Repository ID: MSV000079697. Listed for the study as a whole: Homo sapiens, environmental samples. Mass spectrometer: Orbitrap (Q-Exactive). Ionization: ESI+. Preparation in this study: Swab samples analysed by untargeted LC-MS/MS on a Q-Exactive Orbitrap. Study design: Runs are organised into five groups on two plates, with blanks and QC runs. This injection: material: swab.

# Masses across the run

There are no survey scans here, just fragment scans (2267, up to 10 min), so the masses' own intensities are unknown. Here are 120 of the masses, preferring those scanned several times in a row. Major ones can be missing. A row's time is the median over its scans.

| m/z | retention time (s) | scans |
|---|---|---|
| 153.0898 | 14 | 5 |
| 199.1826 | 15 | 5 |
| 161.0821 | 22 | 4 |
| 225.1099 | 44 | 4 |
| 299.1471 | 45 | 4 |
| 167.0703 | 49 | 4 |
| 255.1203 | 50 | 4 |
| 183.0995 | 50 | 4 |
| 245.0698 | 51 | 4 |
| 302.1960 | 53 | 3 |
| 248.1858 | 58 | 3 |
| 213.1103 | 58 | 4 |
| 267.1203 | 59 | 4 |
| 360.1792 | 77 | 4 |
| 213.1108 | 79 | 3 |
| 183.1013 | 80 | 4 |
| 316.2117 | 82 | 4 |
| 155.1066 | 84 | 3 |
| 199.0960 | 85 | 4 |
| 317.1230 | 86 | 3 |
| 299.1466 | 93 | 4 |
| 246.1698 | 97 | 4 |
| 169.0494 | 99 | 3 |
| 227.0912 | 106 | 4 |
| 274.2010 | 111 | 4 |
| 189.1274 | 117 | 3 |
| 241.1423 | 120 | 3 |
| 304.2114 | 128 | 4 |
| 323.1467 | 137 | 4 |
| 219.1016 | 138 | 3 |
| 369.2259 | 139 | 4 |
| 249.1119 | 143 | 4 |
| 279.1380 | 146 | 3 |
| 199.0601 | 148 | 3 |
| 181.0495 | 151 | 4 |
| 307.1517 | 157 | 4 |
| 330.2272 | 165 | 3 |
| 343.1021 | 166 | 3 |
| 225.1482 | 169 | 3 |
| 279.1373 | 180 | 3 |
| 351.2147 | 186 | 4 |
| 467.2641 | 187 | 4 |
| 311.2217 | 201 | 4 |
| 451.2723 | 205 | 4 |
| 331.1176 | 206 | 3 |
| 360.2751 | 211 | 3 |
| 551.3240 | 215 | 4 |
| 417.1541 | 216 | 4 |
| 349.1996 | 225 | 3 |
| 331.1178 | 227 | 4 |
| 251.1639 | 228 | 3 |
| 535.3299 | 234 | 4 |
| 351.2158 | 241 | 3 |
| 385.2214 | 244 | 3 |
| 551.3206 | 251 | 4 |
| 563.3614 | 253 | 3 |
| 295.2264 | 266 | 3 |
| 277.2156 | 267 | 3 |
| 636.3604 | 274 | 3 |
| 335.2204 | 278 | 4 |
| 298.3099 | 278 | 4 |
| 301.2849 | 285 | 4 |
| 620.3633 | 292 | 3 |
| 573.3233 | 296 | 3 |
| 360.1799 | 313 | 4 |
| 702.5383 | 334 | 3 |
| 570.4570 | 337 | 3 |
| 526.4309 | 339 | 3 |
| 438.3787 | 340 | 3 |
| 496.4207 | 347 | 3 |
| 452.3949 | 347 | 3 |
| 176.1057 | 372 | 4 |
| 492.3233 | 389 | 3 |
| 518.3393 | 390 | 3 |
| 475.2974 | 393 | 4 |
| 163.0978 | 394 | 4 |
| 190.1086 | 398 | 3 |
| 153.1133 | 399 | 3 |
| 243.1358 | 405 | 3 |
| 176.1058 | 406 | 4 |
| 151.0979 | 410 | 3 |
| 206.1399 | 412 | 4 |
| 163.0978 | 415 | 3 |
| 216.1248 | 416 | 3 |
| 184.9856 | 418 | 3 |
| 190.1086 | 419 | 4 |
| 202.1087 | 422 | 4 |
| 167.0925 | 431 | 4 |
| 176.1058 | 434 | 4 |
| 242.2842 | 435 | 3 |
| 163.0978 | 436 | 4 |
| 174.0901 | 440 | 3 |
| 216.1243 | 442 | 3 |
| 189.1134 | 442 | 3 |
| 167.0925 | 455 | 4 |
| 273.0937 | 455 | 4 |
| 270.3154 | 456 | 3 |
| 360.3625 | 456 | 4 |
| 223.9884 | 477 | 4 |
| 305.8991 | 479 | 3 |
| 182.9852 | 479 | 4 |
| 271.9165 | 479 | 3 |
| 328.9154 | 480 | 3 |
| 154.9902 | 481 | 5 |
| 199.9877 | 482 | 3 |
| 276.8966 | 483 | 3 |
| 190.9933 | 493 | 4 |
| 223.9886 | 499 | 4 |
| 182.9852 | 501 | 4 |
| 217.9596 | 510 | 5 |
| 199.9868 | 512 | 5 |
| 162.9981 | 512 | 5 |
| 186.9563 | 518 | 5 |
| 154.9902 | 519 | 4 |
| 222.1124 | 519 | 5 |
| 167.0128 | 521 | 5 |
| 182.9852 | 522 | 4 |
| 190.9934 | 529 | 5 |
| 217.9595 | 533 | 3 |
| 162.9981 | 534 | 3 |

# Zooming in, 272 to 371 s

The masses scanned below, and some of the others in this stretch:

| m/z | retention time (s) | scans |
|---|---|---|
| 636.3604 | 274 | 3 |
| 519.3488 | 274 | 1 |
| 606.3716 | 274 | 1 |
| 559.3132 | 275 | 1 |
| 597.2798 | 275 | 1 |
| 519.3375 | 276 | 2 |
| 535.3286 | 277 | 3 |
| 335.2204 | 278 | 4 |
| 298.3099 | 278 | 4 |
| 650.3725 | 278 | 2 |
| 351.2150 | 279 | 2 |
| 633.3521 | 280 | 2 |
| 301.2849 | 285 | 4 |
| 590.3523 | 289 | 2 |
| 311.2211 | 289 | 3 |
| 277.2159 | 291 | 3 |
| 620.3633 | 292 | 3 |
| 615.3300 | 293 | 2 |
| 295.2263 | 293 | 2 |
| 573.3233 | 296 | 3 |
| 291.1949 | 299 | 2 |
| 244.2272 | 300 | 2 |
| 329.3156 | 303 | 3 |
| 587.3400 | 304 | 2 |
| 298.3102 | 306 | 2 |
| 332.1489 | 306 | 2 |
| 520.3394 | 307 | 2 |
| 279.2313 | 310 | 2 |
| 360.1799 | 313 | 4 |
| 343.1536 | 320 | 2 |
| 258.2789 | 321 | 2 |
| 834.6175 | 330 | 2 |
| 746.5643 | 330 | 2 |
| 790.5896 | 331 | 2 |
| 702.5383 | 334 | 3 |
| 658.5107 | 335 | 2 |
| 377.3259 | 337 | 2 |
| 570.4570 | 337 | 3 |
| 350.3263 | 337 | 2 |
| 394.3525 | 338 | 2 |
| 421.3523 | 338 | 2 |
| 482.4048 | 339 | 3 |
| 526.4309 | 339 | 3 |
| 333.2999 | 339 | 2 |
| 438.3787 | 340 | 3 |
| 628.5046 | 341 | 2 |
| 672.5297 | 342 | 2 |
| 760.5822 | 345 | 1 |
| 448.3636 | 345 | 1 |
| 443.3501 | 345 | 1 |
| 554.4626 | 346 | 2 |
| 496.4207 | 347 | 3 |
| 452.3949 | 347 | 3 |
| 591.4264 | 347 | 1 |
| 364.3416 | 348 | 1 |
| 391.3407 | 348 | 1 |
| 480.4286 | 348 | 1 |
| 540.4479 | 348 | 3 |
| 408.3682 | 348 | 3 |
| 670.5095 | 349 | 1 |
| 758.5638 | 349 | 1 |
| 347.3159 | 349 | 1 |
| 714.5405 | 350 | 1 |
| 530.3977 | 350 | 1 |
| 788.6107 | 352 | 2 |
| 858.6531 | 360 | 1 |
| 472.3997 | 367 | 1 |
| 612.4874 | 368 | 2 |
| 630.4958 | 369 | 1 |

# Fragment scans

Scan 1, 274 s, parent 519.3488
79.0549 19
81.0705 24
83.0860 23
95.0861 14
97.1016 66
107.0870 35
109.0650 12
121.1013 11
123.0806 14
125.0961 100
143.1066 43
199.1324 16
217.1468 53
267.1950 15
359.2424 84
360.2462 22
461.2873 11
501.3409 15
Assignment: Tentative composition C27H51O9+.

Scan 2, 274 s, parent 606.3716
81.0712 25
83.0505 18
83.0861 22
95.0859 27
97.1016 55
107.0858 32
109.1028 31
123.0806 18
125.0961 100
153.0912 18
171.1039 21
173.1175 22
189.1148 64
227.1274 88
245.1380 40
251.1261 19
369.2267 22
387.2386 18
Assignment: Fragments with one fitting formula: 173.1175 C9H17O3+, 107.0858 C8H11+, 97.1016 C7H13+, 95.0859 C7H11+, 83.0861 C6H11+.

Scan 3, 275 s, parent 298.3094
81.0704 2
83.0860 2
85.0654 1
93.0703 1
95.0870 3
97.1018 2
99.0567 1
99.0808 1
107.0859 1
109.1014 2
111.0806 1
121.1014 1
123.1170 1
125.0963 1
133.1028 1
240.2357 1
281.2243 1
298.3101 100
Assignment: Composition C19H40NO+; not identified further.

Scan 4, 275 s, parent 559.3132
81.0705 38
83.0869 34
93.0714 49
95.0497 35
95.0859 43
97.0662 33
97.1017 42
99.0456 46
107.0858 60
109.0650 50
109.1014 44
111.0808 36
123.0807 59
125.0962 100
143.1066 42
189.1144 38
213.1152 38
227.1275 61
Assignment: Fragments with one fitting formula: 143.1066 C8H15O2+, 109.1014 C8H13+, 109.0650 C7H9O+, 107.0858 C8H11+, 95.0859 C7H11+.

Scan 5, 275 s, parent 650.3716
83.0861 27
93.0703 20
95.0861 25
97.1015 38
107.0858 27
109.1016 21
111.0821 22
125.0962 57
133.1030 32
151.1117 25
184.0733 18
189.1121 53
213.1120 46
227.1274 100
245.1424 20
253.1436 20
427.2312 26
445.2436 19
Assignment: Tentative composition C31H56NO13+.

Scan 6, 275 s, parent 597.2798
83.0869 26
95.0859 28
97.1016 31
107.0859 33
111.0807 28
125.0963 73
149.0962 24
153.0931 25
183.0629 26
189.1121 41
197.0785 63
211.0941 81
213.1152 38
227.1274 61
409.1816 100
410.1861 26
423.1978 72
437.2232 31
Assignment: Fragments with one fitting formula: 111.0807 C7H11O+, 107.0859 C8H11+, 97.1016 C7H13+, 95.0859 C7H11+.

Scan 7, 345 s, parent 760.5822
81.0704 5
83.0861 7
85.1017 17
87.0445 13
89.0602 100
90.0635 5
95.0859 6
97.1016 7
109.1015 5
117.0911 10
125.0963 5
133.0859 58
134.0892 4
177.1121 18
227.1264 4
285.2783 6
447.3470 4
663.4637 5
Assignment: Tentative composition C38H82NO13+. This scan alone may not settle the call. Estimated probability 0.71.
Possible structures for C38H78O13 [M+NH4]+ (probability): CCCCCCCCCCCCCCOCCOCCOCCOCCOCCOCCOCCOCCOCCOCCOCCOCCO (0.25) | not listed (0.75)

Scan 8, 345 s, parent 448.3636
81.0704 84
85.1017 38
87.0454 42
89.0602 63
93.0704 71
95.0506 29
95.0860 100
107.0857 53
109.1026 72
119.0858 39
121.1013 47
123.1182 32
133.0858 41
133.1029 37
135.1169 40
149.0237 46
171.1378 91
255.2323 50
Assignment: Tentative composition C24H50NO6+. Another ion of the same compound would help confirm this.

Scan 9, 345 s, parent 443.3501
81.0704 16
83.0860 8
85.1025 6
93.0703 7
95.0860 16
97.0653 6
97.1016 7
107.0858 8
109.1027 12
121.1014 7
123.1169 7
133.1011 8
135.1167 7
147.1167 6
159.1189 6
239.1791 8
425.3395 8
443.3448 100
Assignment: Neutral losses: H2O to 425.3395. Fragments with one fitting formula: 107.0858 C8H11+, 97.1016 C7H13+, 95.0860 C7H11+, 83.0860 C6H11+, 81.0704 C6H9+.

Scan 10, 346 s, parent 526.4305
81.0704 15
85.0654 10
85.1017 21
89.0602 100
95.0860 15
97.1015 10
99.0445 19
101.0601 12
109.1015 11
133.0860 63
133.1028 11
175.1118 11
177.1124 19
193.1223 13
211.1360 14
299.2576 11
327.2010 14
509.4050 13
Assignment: Neutral losses: NH3 to 509.4050. Likely formula C27H56O8 ([M+NH4]+, ion C27H60NO8+). Estimated probability 0.89. Likely class: Organooxygen compounds. This scan alone may not settle the call.
Possible structures for C27H56O8 [M+NH4]+ (probability): CCCCCCCCCCCCCOCCOCCOCCOCCOCCOCCOCCO (0.15) | CCCCCCCCCCCC(C)OCCOCCOCCOCCOCCOCCOCCO (in silico) (0.08) | not listed (0.77)

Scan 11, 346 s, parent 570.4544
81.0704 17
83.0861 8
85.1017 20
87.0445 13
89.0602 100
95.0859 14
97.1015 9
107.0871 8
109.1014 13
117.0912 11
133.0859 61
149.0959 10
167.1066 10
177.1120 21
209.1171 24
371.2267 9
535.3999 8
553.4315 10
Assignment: Tentative composition C29H64NO9+. This scan alone may not settle the call. Estimated probability 0.71.

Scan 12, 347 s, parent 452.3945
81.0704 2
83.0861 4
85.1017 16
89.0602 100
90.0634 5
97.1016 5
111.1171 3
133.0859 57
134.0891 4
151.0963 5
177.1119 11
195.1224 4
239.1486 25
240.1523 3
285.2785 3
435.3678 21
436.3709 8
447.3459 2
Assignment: Neutral losses: NH3 to 435.3678. Tentatively CCCCCCCCCCCCCCOCCOCCOCCOCCOCCO or a related isomer (C24H50O6, [M+NH4]+). Estimated probability 0.55. Likely class: Organooxygen compounds.

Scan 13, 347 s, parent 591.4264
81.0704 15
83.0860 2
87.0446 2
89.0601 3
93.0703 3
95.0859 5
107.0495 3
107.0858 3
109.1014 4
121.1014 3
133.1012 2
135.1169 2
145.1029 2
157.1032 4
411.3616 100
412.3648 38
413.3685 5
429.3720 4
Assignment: Neutral losses: C6H12O6 to 411.3616. Tentatively CCC(CCC(C)C1CCC2C3C(=O)C=C4CC(OC5OC(CO)C(O)C(O)C5O)CCC4(C)C3CCC12C)C(C)C or a related isomer (C35H58O7, [M+H]+). Estimated probability 0.66. Likely class: Steroids and steroid derivatives.

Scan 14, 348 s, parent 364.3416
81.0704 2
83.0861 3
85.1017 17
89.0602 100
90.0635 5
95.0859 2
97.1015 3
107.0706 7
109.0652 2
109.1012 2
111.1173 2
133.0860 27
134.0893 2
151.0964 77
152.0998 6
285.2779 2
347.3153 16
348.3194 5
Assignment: Neutral losses: NH3 to 347.3153. Tentatively 2-[2-(2-tetradecoxyethoxy)ethoxy]ethanol, CCCCCCCCCCCCCCOCCOCCOCCO or a related isomer (C20H42O4, [M+NH4]+). Estimated probability 0.61. Likely class: Organooxygen compounds.

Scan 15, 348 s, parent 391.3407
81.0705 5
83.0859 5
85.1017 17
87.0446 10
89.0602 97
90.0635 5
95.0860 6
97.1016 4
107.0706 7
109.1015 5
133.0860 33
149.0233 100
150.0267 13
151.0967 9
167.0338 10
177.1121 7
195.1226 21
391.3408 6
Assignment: Composition C22H47O5+; not identified further. Estimated probability 1.00. Likely class: Organooxygen compounds.

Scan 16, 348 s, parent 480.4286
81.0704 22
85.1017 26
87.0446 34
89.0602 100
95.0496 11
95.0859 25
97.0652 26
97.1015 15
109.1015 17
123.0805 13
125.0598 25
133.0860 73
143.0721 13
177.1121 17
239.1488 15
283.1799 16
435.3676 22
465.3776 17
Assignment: Tentative composition C26H58NO6+. This scan alone may not settle the call. Estimated probability 0.67.

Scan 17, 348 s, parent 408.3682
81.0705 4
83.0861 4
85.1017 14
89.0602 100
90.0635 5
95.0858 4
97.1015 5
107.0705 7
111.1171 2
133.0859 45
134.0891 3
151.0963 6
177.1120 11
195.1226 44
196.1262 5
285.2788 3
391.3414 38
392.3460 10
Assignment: Neutral losses: NH3 to 391.3414. Tentatively 2-[2-[2-(2-tetradecoxyethoxy)ethoxy]ethoxy]ethanol, CCCCCCCCCCCCCCOCCOCCOCCOCCO or a related isomer (C22H46O5, [M+NH4]+). Estimated probability 0.69. Likely class: Organooxygen compounds.

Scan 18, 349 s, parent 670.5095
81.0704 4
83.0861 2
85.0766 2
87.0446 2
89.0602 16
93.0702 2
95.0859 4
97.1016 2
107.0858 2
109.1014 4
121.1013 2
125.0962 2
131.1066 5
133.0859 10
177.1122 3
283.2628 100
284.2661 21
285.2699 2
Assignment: Tentatively CCCCCCCCCCCCCCCC(=O)OCCOCCOCCOCCOCCOCCOCCOCCOCCO or a related isomer (C34H68O11, [M+NH4]+). Estimated probability 0.51. Likely class: Fatty Acyls.
Possible structures for C34H68O11 [M+NH4]+ (probability): CCCCCCCCCCCCCCCC(=O)OCCOCCOCCOCCOCCOCCOCCOCCOCCO (0.38) | not listed (0.62)

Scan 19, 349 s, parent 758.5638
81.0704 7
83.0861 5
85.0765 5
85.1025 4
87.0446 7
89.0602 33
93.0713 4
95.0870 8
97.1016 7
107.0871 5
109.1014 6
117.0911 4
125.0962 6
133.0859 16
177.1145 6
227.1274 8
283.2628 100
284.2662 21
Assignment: Tentatively CCCCCCCCCCCCCCCC(=O)OCCOCCOCCOCCOCCOCCOCCOCCOCCOCCOCCO or a related isomer (C38H76O13, [M+NH4]+). Estimated probability 0.63.

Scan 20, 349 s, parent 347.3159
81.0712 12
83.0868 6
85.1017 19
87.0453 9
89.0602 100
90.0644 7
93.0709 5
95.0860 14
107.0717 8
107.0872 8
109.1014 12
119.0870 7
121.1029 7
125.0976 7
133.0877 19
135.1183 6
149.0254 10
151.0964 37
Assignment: Comes out with scan 14, and together they fit one molecule, C20H42O4, as [M+NH4]+ there and [M+H]+ here. That would make the ion C20H43O4+.
Possible structures for C20H42O4 [M+H]+ (probability): 2-[2-(2-tetradecoxyethoxy)ethoxy]ethanol, CCCCCCCCCCCCCCOCCOCCOCCO (0.14) | CCCCCCCCCCCCOCCOCC(C)OCC(C)O (in silico) (0.05) | not listed (0.81)

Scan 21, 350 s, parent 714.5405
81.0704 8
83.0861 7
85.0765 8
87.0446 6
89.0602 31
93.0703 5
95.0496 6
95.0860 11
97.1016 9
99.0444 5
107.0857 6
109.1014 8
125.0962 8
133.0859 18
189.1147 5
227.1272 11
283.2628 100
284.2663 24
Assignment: Fragments with one fitting formula: 109.1014 C8H13+, 97.1016 C7H13+, 95.0860 C7H11+, 89.0602 C4H9O2+, 81.0704 C6H9+.

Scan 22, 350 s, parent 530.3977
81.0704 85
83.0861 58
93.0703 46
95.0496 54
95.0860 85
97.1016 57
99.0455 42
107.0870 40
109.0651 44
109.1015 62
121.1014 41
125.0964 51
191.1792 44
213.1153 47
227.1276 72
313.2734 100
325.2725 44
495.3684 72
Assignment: Fragments with one fitting formula: 109.1015 C8H13+, 97.1016 C7H13+, 95.0860 C7H11+, 83.0861 C6H11+, 81.0704 C6H9+.

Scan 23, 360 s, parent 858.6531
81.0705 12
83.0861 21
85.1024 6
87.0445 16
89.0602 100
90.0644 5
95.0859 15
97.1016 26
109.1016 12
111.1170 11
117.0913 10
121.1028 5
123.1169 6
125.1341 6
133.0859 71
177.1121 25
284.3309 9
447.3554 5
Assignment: Likely formula C44H88O14 ([M+NH4]+, ion C44H92NO14+). Estimated probability 0.88.
Possible structures for C44H88O14 [M+NH4]+ (probability): CCCCCCCCC=CCCCCCCCCOCCOCCOCCOCCOCCOCCOCCOCCOCCOCCOCCOCCOCCO (in silico) (0.14) | not listed (0.86)

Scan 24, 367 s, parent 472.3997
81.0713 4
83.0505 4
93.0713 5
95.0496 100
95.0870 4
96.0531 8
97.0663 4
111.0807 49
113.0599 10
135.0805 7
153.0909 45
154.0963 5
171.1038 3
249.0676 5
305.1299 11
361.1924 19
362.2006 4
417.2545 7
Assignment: Tentative composition C25H55NNaO5+. Another ion of the same compound would help confirm this. Estimated probability 0.70.

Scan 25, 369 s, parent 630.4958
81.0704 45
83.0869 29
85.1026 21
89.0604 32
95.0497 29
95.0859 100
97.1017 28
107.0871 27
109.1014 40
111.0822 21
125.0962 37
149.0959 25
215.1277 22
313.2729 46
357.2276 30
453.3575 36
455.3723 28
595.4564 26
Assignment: Tentative composition C35H68NO8+.

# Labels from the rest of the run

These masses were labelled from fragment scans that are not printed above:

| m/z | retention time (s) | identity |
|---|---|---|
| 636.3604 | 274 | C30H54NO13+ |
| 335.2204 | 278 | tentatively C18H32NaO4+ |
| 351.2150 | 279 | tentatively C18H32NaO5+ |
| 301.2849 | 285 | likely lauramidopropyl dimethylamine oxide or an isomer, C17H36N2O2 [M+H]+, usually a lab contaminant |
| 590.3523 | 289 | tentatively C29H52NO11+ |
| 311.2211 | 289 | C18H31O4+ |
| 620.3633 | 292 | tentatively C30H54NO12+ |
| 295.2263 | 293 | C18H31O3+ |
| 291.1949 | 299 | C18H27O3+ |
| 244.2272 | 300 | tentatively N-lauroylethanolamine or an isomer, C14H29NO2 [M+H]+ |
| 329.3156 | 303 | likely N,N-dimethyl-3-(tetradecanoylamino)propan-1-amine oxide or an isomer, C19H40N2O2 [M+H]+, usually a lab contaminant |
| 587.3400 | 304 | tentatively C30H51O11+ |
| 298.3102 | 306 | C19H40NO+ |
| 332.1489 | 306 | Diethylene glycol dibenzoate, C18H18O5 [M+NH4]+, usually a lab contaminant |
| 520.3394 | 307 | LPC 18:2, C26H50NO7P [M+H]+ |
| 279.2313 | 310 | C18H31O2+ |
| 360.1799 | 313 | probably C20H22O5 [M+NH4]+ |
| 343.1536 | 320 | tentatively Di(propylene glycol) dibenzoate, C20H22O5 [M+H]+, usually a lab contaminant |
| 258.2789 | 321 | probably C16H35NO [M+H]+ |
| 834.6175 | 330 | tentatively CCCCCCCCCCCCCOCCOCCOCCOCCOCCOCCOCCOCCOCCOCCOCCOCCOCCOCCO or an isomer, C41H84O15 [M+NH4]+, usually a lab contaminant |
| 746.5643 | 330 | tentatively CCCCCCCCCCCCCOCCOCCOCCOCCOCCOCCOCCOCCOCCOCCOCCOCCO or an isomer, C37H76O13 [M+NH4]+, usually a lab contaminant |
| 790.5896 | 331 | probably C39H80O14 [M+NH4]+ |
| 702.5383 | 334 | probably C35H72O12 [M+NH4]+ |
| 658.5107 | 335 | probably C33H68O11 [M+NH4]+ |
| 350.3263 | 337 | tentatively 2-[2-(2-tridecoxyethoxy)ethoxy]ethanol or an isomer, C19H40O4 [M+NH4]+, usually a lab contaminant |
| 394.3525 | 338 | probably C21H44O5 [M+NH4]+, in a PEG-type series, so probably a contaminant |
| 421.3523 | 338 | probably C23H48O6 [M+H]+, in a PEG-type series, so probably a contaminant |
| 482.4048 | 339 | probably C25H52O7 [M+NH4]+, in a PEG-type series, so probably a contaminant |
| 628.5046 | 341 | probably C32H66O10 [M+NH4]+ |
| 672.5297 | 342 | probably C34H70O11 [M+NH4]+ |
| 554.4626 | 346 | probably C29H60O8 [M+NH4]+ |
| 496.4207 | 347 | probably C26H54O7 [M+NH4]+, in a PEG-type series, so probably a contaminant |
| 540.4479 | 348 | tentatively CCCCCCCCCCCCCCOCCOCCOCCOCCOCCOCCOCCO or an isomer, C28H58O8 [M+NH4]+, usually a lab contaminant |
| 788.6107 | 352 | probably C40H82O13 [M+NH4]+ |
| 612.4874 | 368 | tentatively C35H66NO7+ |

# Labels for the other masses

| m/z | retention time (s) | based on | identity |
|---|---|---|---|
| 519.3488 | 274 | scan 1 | tentatively C27H51O9+ |
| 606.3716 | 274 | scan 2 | unknown |
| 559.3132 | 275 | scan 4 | unknown |
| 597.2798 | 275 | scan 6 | unknown |
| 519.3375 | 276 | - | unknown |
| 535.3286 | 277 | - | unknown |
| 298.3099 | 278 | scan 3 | probably C19H40NO+ |
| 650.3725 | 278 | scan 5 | tentatively C31H56NO13+ |
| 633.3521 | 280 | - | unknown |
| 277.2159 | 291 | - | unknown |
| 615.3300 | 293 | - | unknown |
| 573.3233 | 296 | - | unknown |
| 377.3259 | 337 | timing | probably [M+H]+ of the molecule that gives 394.3525 (C21H44O5), in a PEG-type series, so probably a contaminant |
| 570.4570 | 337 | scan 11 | tentatively C29H64NO9+, in a PEG-type series, so probably a contaminant |
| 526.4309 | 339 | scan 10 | probably C27H56O8 [M+NH4]+, in a PEG-type series, so probably a contaminant |
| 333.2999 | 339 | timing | probably [M+H]+ of the molecule that gives 350.3263 (tentatively 2-[2-(2-tridecoxyethoxy)ethoxy]ethanol or an isomer), usually a lab contaminant |
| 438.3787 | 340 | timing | probably [M+NH4]+ of the molecule that gives 421.3523 (C23H48O6), in a PEG-type series, so probably a contaminant |
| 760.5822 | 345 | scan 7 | tentatively C38H82NO13+ |
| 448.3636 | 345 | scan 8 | tentatively C24H50NO6+ |
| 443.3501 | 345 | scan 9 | unknown |
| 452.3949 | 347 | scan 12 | tentatively CCCCCCCCCCCCCCOCCOCCOCCOCCOCCO or an isomer, C24H50O6 [M+NH4]+, usually a lab contaminant |
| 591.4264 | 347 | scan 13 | tentatively CCC(CCC(C)C1CCC2C3C(=O)C=C4CC(OC5OC(CO)C(O)C(O)C5O)CCC4(C)C3CCC12C)C(C)C or an isomer, C35H58O7 [M+H]+ |
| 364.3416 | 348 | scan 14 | tentatively 2-[2-(2-tetradecoxyethoxy)ethoxy]ethanol or an isomer, C20H42O4 [M+NH4]+, usually a lab contaminant |
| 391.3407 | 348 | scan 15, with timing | probably [M+H]+ of the molecule that gives 408.3682 (C22H46O5), usually a lab contaminant |
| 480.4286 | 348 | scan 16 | tentatively C26H58NO6+, in a PEG-type series, so probably a contaminant |
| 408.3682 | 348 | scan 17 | tentatively 2-[2-[2-(2-tetradecoxyethoxy)ethoxy]ethoxy]ethanol or an isomer, C22H46O5 [M+NH4]+, usually a lab contaminant |
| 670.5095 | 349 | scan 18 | tentatively CCCCCCCCCCCCCCCC(=O)OCCOCCOCCOCCOCCOCCOCCOCCOCCO or an isomer, C34H68O11 [M+NH4]+, usually a lab contaminant |
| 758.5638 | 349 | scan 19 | tentatively CCCCCCCCCCCCCCCC(=O)OCCOCCOCCOCCOCCOCCOCCOCCOCCOCCOCCO or an isomer, C38H76O13 [M+NH4]+, usually a lab contaminant |
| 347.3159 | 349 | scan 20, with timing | probably [M+H]+ of the molecule that gives 364.3416 (tentatively 2-[2-(2-tetradecoxyethoxy)ethoxy]ethanol or an isomer), usually a lab contaminant |
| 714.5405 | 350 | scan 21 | unknown |
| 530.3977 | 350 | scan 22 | unknown |
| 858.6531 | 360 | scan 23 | probably C44H88O14 [M+NH4]+ |
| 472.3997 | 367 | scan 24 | tentatively C25H55NNaO5+ |
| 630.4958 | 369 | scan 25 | tentatively C35H68NO8+ |

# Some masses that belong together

- At 337 s, 2 masses probably come from one molecule, tentatively 2-[2-(2-tridecoxyethoxy)ethoxy]ethanol or an isomer (C19H40O4), usually a lab contaminant: 350.3263 [M+NH4]+ and 333.2999 [M+H]+.
- At 338 s, 2 masses probably come from one molecule, C21H44O5, in a PEG-type series, so probably a contaminant: 394.3525 [M+NH4]+ and 377.3259 [M+H]+.
- At 338 s, 2 masses probably come from one molecule, C23H48O6, in a PEG-type series, so probably a contaminant: 421.3523 [M+H]+ and 438.3787 [M+NH4]+.
- At 348 s, 2 masses probably come from one molecule, tentatively 2-[2-(2-tetradecoxyethoxy)ethoxy]ethanol or an isomer (C20H42O4), usually a lab contaminant: 364.3416 [M+NH4]+ and 347.3159 [M+H]+.
- At 348 s, 2 masses probably come from one molecule, tentatively 2-[2-[2-(2-tetradecoxyethoxy)ethoxy]ethoxy]ethanol or an isomer (C22H46O5), usually a lab contaminant: 408.3682 [M+NH4]+ and 391.3407 [M+H]+.